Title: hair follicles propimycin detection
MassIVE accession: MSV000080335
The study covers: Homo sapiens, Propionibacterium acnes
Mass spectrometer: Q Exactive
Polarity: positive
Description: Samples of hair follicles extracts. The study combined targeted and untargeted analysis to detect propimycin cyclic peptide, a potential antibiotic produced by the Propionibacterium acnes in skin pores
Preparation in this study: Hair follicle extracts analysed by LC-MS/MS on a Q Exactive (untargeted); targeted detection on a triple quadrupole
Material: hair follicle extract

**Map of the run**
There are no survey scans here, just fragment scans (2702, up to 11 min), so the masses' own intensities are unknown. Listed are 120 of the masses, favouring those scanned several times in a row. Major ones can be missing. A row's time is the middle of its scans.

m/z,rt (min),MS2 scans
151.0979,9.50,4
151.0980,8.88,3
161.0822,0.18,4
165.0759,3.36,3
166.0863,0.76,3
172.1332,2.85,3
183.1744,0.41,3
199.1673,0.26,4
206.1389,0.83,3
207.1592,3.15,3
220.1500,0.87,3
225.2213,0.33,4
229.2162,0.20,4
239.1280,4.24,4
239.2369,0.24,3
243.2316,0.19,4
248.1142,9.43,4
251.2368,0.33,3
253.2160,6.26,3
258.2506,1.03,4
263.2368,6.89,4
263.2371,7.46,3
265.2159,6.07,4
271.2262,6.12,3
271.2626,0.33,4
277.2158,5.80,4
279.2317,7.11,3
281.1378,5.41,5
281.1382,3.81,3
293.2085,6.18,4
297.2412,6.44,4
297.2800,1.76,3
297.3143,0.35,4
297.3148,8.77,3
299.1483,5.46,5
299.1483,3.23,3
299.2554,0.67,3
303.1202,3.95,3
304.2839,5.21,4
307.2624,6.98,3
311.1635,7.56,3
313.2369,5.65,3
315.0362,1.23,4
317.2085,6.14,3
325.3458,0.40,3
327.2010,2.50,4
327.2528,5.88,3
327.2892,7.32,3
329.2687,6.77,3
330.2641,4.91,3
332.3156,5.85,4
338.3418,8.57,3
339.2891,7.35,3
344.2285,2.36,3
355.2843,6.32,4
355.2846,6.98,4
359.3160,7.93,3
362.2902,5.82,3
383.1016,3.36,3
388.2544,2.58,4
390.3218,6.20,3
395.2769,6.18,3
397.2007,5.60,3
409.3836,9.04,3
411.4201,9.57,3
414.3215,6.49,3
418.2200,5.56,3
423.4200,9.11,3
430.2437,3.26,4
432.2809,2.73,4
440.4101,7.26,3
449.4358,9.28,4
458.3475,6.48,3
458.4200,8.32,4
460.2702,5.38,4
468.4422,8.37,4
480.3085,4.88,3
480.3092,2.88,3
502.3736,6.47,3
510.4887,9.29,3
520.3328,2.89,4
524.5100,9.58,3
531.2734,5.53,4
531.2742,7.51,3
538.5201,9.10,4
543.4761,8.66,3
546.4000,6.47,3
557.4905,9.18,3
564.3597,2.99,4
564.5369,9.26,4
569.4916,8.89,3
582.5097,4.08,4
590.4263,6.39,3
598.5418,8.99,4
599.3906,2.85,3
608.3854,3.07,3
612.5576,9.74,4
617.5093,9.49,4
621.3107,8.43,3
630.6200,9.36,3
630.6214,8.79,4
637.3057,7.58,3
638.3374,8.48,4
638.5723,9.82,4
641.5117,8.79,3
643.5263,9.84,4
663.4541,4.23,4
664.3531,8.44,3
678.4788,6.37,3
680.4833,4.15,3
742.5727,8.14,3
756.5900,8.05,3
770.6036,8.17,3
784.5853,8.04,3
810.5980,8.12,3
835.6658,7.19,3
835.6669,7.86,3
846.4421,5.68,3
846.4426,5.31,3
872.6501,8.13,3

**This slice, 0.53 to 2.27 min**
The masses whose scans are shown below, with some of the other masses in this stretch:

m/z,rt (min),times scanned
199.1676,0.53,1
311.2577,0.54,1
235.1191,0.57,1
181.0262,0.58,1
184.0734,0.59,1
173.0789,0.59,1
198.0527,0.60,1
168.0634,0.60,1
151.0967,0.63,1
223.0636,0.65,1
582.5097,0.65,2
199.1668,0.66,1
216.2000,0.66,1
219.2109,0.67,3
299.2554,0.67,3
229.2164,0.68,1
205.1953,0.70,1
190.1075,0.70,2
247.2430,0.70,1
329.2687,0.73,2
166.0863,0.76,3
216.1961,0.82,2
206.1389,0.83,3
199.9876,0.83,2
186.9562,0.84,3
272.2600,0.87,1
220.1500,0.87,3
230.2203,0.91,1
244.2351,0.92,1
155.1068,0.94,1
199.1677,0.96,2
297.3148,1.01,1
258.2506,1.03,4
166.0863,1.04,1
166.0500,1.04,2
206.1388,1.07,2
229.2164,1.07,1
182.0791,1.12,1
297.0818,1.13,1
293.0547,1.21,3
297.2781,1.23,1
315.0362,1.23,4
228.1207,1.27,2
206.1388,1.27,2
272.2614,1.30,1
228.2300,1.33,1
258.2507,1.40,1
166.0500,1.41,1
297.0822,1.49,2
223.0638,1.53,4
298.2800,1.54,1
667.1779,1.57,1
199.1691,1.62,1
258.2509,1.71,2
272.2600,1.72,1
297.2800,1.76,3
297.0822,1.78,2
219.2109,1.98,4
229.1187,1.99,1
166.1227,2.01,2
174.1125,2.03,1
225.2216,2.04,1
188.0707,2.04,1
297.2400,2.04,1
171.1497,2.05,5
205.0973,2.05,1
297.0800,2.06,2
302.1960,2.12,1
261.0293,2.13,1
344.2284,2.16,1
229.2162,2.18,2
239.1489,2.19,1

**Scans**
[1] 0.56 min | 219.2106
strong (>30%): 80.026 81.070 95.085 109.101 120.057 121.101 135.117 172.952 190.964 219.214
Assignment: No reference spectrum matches. No formula scored well. By mass alone: 109.101 C8H13+, 95.085 C7H11+, 81.070 C6H9+.

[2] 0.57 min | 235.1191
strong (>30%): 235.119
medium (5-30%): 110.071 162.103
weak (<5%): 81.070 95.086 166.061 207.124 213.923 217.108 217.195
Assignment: [M+H]+ of C11H14N4O2; probably Cyclo(his-pro), O=C1C(Cc2cnc[nH]2)N=C(O)C2CCCN12 or a near isomer. Confidence 0.76.
Ranked candidates for C11H14N4O2 [M+H]+:
Cyclo(his-pro), O=C1C(Cc2cnc[nH]2)N=C(O)C2CCCN12, p=44%
none of these, p=56%
Peak assignments:
81.070 C6H9+
95.086 C7H11+
110.071 C5H8N3+
162.103 C9H12N3+ (C2H3NO2 lost)
166.061 C7H8N3O2+ (C4H7N lost)
207.124 C10H15N4O+ (CO lost)
217.108 C11H13N4O+ (H2O lost)
235.119 C11H15N4O2+ (precursor)

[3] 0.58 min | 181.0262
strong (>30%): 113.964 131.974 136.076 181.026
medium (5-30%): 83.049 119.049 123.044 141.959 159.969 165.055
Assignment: Ion formula probably C5H10O5P+. This spectrum alone may not be enough to confirm it. Some main peaks are unassigned, so the spectrum may be mixed.

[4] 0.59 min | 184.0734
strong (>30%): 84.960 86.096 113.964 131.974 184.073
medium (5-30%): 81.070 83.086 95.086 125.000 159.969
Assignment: Ion formula C5H15NO4P+; adduct and structure open. Some main peaks are unassigned, so the spectrum may be mixed.

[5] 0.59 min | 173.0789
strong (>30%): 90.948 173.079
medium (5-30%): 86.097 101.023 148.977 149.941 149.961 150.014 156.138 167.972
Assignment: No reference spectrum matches. No formula scored well. By mass alone: 101.023 C4H5O3+.

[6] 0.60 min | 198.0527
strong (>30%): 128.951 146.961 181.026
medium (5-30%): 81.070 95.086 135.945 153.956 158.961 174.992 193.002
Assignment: Ion formula probably C5H13NO5P+. This spectrum alone may not be enough to confirm it. Some main peaks are unassigned, so the spectrum may be mixed.

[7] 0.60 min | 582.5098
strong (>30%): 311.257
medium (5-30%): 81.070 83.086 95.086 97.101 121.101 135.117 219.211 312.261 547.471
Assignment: [M+NH4]+ of DG 16:1_16:1, C35H64O5 (rule-based lipid annotation). Chain lengths come from the fragments; sn-positions and double-bond positions are open.
Peak assignments:
81.070 C6H9+
83.086 C6H11+
95.086 C7H11+
97.101 C7H13+
219.211 C16H27+
311.257 C19H35O3+
547.471 C35H63O4+ (H2O + NH3 lost)

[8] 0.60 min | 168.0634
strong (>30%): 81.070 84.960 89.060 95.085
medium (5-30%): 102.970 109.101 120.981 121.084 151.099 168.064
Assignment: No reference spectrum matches. No formula scored well. By mass alone: 89.060 C4H9O2+. Possible markers: 89.060 (polyethylene glycol unit).

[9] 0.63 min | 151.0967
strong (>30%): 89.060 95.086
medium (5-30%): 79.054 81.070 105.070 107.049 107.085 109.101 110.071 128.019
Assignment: Likely Triethylene glycol, OCCOCCOCCO (C6H14O4, [M+H]+). Confidence 0.74.
Ranked candidates for C6H14O4 [M+H]+:
Triethylene glycol, OCCOCCOCCO, p=74%
none of these, p=26%
Peak assignments:
79.054 C6H7+
89.060 C4H9O2+ (piece *CCOCCO)

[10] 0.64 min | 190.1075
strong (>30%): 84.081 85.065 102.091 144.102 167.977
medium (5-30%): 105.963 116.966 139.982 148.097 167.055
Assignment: Ion formula C8H16NO4+; adduct and structure open. Confidence 0.98. Likely class: Carboxylic acids and derivatives.
Peak assignments:
84.081 C5H10N+
85.065 C5H9O+
102.091 C5H12NO+ (C3H4O3 lost)
144.102 C7H14NO2+ (CH2O2 lost)
148.097 C6H14NO3+ (C2H2O lost)

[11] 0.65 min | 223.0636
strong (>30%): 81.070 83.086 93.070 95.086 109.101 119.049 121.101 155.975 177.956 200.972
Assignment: Reads as inorganic or metal-containing ion. A better scan would help confirm this. Confidence 0.78.

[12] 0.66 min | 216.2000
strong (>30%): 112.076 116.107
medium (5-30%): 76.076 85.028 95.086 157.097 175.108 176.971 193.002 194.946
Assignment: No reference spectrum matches. No formula scored well.

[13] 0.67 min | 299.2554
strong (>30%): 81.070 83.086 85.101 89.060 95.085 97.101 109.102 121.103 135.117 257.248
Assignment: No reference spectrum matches. No formula scored well. By mass alone: 97.101 C7H13+, 95.085 C7H11+, 89.060 C4H9O2+, 85.101 C6H13+, 83.086 C6H11+, 81.070 C6H9+. Possible markers: 89.060 (polyethylene glycol unit).

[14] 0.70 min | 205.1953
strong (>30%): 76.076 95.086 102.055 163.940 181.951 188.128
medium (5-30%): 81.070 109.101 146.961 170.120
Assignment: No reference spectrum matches. No formula scored well. By mass alone: 109.101 C8H13+, 95.086 C7H11+, 81.070 C6H9+.

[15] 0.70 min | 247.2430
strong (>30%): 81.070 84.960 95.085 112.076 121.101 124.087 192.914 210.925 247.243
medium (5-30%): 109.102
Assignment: Ion formula probably C18H31+. Another ion of the same compound would help confirm this. Some main peaks are unassigned, so the spectrum may be mixed.

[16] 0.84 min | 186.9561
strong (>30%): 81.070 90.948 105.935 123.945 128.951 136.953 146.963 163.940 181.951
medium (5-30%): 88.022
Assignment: Reads as inorganic or metal-containing ion. Confidence 0.80.

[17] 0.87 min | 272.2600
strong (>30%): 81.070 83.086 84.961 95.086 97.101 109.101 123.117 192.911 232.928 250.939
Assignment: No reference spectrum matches. No formula scored well. By mass alone: 97.101 C7H13+, 83.086 C6H11+.

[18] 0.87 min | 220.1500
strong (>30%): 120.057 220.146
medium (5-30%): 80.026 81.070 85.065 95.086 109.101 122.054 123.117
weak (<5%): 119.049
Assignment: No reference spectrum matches. No formula scored well.

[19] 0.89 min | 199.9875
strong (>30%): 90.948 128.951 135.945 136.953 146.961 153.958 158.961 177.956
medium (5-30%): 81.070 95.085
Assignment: Reads as inorganic or metal-containing ion. Confidence 0.80.

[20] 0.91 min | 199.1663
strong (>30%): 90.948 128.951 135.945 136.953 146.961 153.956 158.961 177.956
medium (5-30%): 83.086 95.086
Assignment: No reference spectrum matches. No formula scored well.

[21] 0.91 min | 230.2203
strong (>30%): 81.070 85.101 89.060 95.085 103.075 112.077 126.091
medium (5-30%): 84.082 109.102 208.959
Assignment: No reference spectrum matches. No formula scored well.

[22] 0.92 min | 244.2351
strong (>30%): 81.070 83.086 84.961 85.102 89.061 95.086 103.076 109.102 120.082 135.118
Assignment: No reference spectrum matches. No formula scored well.

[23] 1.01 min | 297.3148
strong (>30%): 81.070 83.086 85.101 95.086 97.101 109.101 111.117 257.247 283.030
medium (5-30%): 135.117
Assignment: Ion formula probably C20H41O+. Confidence 0.78.
Peak assignments:
81.070 C6H9+
83.086 C6H11+
85.101 C6H13+
95.086 C7H11+
97.101 C7H13+
109.101 C8H13+
111.117 C8H15+

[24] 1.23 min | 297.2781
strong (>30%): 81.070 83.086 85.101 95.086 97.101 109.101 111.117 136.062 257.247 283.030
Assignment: Ion formula C19H37O2+; adduct and structure open. Confidence 1.00.
Peak assignments:
81.070 C6H9+
83.086 C6H11+
85.101 C6H13+
95.086 C7H11+
97.101 C7H13+
109.101 C8H13+
111.117 C8H15+
257.247 C16H33O2+ (C3H4 lost)

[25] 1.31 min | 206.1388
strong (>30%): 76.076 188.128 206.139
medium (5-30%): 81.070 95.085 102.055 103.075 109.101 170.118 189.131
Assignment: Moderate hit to Dexpanthenol, CC(C)(CO)C(O)C(=O)NCCCO; C9H19NO4 as [M+H]+. The formula is firmer than the structure.
Peak assignments:
76.076 C3H10NO+
102.055 C4H8NO2+
103.075 C5H11O2+
170.118 C9H16NO2+ (2 H2O lost)
188.128 C9H18NO3+ (H2O lost)
206.139 C9H20NO4+ (precursor)

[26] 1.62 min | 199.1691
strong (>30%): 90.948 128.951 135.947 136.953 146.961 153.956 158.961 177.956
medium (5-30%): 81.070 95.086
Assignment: Ion formula probably C12H23O2+. Some main peaks are unassigned, so the spectrum may be mixed.

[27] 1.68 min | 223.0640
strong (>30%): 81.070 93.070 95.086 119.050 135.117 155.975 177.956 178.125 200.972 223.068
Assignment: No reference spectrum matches. No formula scored well. By mass alone: 95.086 C7H11+, 93.070 C7H9+, 81.070 C6H9+.

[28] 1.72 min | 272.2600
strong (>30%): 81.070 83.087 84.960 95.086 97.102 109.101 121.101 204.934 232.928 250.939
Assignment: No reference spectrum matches. No formula scored well. By mass alone: 97.102 C7H13+.

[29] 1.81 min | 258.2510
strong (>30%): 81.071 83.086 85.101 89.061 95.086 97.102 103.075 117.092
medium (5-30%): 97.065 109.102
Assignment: Ion formula probably C16H33O2+. What was isolated is the M+1 isotope of that ion. Confidence 0.51.

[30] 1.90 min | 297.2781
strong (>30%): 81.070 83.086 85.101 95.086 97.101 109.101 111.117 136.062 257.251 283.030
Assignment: Ion formula C19H37O2+; adduct and structure open. Confidence 1.00. Likely class: Fatty Acyls.
Peak assignments:
81.070 C6H9+
83.086 C6H11+
85.101 C6H13+
95.086 C7H11+
97.101 C7H13+
109.101 C8H13+
111.117 C8H15+

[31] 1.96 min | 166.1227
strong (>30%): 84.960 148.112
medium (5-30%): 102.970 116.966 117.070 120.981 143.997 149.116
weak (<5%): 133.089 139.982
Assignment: Ion formula C10H16NO+; adduct and structure open.

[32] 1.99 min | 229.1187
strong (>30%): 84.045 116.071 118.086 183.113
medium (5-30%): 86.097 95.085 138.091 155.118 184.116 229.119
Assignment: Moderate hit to Pyroglutamylvaline, CC(C)C(NC(=O)C1CCC(=O)N1)C(=O)O; C10H16N2O4 as [M+H]+. The formula is firmer than the structure. Belongs to Organic acids and derivatives / Carboxylic acids and derivatives.
Peak assignments:
84.045 C4H6NO+
86.097 C5H12N+
116.071 C5H10NO2+
118.086 C5H12NO2+
138.091 C8H12NO+ (C2H5NO3 lost)
155.118 C8H15N2O+ (C2H2O3 lost)
183.113 C9H15N2O2+ (CH2O2 lost)
229.119 C10H17N2O4+ (precursor)

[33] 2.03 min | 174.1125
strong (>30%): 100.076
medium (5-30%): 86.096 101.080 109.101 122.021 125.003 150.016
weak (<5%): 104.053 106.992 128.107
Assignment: Ion C8H16NO3+, likely [M+H]+ of C8H15NO3; structure open. Confidence 0.98.
Peak assignments:
86.096 C5H12N+ (C3H4O3 lost)
100.076 C5H10NO+ (C3H6O2 lost)
128.107 C7H14NO+ (CH2O2 lost)

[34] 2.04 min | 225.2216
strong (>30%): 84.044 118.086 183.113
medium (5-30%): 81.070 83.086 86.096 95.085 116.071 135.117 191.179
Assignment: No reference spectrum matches. No formula scored well. By mass alone: 95.085 C7H11+, 83.086 C6H11+, 81.070 C6H9+.

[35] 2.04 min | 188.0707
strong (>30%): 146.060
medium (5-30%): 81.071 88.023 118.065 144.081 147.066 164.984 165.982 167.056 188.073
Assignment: Ion formula C11H10NO2+; adduct and structure open. Confidence 0.99.
Peak assignments:
118.065 C8H8N+ (C3H2O2 lost)
144.081 C10H10N+ (CO2 lost)
146.060 C9H8NO+ (C2H2O lost)

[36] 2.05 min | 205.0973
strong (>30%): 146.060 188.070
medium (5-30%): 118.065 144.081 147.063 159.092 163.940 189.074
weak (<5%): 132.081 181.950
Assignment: Putatively Tryptophan (C11H12N2O2, [M+H]+): NC(Cc1c[nH]c2ccccc12)C(=O)O The spectrum does not separate it from O=C(O)CNCc1c[nH]c2ccccc12. Compound class: Organoheterocyclic compounds / Indoles and derivatives.
Peak assignments:
118.065 C8H8N+ (C3H5NO2 lost)
132.081 C9H10N+ (C2H3NO2 lost)
144.081 C10H10N+ (CH3NO2 lost)
146.060 C9H8NO+ (C2H5NO lost)
159.092 C10H11N2+ (CH2O2 lost)
188.070 C11H10NO2+ (NH3 lost)

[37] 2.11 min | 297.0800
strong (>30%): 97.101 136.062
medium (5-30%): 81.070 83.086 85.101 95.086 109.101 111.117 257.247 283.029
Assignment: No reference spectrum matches. No formula scored well. By mass alone: 111.117 C8H15+, 109.101 C8H13+, 97.101 C7H13+, 95.086 C7H11+, 85.101 C6H13+, 83.086 C6H11+, 81.070 C6H9+.

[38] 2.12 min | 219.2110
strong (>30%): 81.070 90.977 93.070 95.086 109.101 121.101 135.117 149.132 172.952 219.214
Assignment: Ion formula probably C16H27+. Confidence 0.75.
Peak assignments:
81.070 C6H9+
93.070 C7H9+
95.086 C7H11+
109.101 C8H13+

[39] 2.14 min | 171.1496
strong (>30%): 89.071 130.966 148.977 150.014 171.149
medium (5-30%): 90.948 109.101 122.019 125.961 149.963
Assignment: Ion formula probably C9H19N2O+. Some main peaks are unassigned, so the spectrum may be mixed.

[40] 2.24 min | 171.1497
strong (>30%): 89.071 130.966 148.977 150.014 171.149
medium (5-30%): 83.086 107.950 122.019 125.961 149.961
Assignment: Ion formula probably C9H19N2O+. Some main peaks are unassigned, so the spectrum may be mixed.

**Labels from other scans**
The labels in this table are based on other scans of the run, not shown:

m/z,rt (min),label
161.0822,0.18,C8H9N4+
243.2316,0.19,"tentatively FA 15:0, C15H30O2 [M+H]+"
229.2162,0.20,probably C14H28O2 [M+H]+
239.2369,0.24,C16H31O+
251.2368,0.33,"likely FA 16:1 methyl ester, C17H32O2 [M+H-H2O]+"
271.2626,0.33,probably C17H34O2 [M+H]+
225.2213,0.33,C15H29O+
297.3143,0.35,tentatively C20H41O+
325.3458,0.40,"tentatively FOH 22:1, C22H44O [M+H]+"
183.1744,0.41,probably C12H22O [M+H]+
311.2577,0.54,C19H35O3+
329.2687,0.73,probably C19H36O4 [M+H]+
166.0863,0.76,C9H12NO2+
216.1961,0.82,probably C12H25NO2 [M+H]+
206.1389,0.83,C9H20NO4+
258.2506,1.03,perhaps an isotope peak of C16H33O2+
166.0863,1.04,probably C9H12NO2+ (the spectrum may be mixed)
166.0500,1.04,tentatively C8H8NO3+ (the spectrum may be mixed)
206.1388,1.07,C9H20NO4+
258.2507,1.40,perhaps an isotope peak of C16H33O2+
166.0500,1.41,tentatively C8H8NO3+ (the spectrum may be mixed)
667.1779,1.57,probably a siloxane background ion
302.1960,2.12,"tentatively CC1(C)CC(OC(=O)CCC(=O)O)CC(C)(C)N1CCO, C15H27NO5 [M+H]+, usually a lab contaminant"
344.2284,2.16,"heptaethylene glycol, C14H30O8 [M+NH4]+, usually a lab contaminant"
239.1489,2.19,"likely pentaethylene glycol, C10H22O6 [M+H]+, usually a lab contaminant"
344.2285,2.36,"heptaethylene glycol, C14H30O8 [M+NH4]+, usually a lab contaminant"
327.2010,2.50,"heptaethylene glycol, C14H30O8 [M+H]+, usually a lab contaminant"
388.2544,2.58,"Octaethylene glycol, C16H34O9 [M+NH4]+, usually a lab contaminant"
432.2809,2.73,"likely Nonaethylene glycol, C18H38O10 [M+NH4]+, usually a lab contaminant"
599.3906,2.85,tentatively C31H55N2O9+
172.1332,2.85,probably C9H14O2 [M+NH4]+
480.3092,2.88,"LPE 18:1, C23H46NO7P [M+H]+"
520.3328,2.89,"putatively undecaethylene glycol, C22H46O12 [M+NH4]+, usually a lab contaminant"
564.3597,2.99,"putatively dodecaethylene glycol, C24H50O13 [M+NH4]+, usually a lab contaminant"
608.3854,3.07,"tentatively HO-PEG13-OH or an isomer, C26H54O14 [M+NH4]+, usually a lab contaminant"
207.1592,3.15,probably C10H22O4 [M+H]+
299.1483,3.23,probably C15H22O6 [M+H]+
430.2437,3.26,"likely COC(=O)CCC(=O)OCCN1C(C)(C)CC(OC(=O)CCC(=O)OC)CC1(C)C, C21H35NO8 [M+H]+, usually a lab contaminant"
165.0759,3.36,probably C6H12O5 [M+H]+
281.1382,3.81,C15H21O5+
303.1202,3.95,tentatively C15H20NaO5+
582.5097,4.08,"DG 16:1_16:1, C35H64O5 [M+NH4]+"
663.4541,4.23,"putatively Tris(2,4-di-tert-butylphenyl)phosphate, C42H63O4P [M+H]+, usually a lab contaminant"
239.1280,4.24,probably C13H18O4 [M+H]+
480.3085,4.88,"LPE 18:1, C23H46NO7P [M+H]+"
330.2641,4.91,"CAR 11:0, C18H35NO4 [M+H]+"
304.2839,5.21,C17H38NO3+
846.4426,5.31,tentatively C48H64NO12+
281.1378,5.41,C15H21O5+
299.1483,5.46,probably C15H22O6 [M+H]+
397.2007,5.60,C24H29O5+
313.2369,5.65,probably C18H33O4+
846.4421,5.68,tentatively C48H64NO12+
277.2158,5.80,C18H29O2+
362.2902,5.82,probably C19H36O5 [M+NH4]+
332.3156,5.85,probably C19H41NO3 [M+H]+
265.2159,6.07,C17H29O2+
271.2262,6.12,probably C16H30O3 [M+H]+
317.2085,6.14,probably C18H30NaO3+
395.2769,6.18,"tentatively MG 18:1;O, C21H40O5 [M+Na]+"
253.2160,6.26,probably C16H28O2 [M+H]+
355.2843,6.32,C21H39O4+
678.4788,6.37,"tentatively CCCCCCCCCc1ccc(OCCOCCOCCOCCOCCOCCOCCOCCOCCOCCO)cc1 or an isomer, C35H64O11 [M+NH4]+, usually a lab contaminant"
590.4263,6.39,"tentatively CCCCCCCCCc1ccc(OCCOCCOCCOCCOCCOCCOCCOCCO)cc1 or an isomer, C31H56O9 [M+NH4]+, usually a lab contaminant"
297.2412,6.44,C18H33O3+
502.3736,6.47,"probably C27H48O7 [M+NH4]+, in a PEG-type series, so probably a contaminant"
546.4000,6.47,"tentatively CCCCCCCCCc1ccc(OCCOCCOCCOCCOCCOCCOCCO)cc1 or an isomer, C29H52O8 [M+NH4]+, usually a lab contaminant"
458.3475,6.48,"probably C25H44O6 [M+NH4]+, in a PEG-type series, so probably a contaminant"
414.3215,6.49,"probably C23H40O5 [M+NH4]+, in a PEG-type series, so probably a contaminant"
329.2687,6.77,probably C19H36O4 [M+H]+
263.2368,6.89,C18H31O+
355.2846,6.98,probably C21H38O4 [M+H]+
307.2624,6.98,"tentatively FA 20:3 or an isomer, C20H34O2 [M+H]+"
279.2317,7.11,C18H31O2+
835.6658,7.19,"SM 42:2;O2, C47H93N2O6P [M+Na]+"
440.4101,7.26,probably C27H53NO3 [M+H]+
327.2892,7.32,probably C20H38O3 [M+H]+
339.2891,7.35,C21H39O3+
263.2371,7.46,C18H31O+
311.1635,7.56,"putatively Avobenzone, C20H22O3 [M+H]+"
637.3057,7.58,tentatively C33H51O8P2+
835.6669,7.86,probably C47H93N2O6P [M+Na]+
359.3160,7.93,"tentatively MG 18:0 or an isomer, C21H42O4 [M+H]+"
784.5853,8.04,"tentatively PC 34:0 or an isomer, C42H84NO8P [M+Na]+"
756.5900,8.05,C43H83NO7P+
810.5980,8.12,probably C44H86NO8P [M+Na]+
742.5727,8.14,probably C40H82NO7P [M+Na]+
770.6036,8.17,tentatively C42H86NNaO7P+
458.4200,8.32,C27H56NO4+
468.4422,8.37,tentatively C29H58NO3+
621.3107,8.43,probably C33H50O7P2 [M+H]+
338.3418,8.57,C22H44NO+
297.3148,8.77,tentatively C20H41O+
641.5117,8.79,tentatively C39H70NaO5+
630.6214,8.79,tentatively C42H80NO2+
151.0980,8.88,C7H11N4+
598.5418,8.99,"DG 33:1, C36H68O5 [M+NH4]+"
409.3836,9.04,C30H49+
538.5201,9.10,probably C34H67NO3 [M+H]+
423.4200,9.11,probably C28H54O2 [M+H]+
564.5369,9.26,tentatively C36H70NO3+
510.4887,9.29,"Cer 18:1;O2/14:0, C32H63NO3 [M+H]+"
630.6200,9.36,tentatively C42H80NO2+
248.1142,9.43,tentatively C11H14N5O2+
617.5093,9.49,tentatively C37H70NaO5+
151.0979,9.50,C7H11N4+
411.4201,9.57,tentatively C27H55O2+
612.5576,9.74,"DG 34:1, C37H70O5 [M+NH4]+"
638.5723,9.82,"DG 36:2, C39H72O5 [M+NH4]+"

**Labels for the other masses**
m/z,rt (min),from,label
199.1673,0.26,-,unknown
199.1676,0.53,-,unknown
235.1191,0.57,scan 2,"likely Cyclo(his-pro) or an isomer, C11H14N4O2 [M+H]+"
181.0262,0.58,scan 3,tentatively C5H10O5P+ (the spectrum may be mixed)
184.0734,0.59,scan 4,probably C5H15NO4P+ (the spectrum may be mixed)
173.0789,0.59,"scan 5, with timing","probably [M+Na]+ of the molecule that gives 151.0967 (likely Triethylene glycol), usually a lab contaminant"
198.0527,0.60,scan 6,tentatively C5H13NO5P+ (the spectrum may be mixed)
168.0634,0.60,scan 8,unknown
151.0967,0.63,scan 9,"likely Triethylene glycol, C6H14O4 [M+H]+, usually a lab contaminant"
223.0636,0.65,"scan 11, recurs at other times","probably an inorganic or metal-containing ion (perhaps background, or a peak's tail)"
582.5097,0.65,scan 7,"DG 16:1_16:1, C35H64O5 [M+NH4]+"
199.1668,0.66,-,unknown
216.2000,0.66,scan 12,unknown
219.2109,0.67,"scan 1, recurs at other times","unknown (perhaps background, or a peak's tail)"
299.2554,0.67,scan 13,unknown
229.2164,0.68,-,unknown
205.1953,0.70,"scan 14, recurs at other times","unknown (perhaps background, or a peak's tail)"
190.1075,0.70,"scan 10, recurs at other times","C8H16NO4+ (perhaps background, or a peak's tail)"
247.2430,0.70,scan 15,tentatively C18H31+ (the spectrum may be mixed)
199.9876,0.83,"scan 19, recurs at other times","probably an inorganic or metal-containing ion (perhaps background, or a peak's tail)"
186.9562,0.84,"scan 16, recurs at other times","probably an inorganic or metal-containing ion (perhaps background, or a peak's tail)"
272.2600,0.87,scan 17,unknown
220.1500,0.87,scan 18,unknown
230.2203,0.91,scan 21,unknown
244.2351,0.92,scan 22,unknown
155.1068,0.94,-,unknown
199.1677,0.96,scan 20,unknown
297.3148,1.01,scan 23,tentatively C20H41O+
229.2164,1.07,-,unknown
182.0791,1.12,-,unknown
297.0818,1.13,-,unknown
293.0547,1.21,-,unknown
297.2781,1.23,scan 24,C19H37O2+
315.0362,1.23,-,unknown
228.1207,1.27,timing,probably [M+Na]+ of the molecule that gives 206.1388 (tentatively Dexpanthenol or an isomer)
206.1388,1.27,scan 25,"tentatively Dexpanthenol or an isomer, C9H19NO4 [M+H]+"
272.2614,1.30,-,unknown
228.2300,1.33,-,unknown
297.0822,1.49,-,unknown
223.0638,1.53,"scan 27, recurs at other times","unknown (perhaps background, or a peak's tail)"
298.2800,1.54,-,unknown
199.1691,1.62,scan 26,tentatively C12H23O2+ (the spectrum may be mixed)
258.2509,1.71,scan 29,perhaps an isotope peak of C16H33O2+
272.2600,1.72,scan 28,unknown
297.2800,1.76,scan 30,C19H37O2+
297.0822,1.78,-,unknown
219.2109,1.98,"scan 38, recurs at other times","tentatively C16H27+ (perhaps background, or a peak's tail)"
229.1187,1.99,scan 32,"tentatively Pyroglutamylvaline or an isomer, C10H16N2O4 [M+H]+"
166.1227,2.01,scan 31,probably C10H16NO+
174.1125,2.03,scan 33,probably C8H15NO3 [M+H]+
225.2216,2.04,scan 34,unknown
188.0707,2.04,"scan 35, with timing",probably [M+H-NH3]+ of the molecule that gives 205.0973 (putatively Tryptophan or an isomer)
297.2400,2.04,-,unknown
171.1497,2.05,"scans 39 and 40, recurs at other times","tentatively C9H19N2O+ (the spectrum may be mixed) (perhaps background, or a peak's tail)"
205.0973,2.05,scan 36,"putatively Tryptophan or an isomer, C11H12N2O2 [M+H]+"
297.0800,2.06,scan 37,unknown
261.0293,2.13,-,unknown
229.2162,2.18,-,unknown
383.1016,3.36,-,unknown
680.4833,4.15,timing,"probably [M+NH4]+ of the molecule that gives 663.4541 (putatively Tris(2,4-di-tert-butylphenyl)phosphate), usually a lab contaminant"
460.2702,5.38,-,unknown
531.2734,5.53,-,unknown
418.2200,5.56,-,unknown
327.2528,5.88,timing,probably [M+H-H2O]+ of the molecule that gives 362.2902 (C19H36O5)
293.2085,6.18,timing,probably [M+Na]+ of the molecule that gives 271.2262 (C16H30O3)
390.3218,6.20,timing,probably [M+NH4]+ of the molecule that gives 395.2769 (tentatively MG 18:1;O)
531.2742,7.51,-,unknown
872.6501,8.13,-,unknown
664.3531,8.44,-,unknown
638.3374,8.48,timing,probably [M+NH4]+ of the molecule that gives 621.3107 (C33H50O7P2)
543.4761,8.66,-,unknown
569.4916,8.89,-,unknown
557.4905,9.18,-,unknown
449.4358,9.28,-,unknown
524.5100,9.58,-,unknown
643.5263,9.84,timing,probably [M+Na]+ of the molecule that gives 638.5723 (DG 36:2)

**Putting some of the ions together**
- At 0.63 min, 2 masses probably come from one molecule, likely Triethylene glycol (C6H14O4), usually a lab contaminant: 151.0967 [M+H]+ and 173.0789 [M+Na]+.
- At 1.27 min, 2 masses probably come from one molecule, tentatively Dexpanthenol or an isomer (C9H19NO4): 206.1388 [M+H]+ and 228.1207 [M+Na]+.
- At 2.05 min, 2 masses probably come from one molecule, putatively Tryptophan or an isomer (C11H12N2O2): 205.0973 [M+H]+ and 188.0707 [M+H-NH3]+.
- At 4.23 min, 2 masses probably come from one molecule, putatively Tris(2,4-di-tert-butylphenyl)phosphate (C42H63O4P), usually a lab contaminant: 663.4541 [M+H]+ and 680.4833 [M+NH4]+.
- At 5.82 min, 2 masses probably come from one molecule, C19H36O5: 362.2902 [M+NH4]+ and 327.2528 [M+H-H2O]+.
- At 6.12 min, 2 masses probably come from one molecule, C16H30O3: 271.2262 [M+H]+ and 293.2085 [M+Na]+.
- At 6.18 min, 2 masses probably come from one molecule, tentatively MG 18:1;O (C21H40O5): 395.2769 [M+Na]+ and 390.3218 [M+NH4]+.
- At 8.43 min, 2 masses probably come from one molecule, C33H50O7P2: 621.3107 [M+H]+ and 638.3374 [M+NH4]+.
- At 9.82 min, 2 masses probably come from one molecule, DG 36:2 (C39H72O5): 638.5723 [M+NH4]+ and 643.5263 [M+Na]+.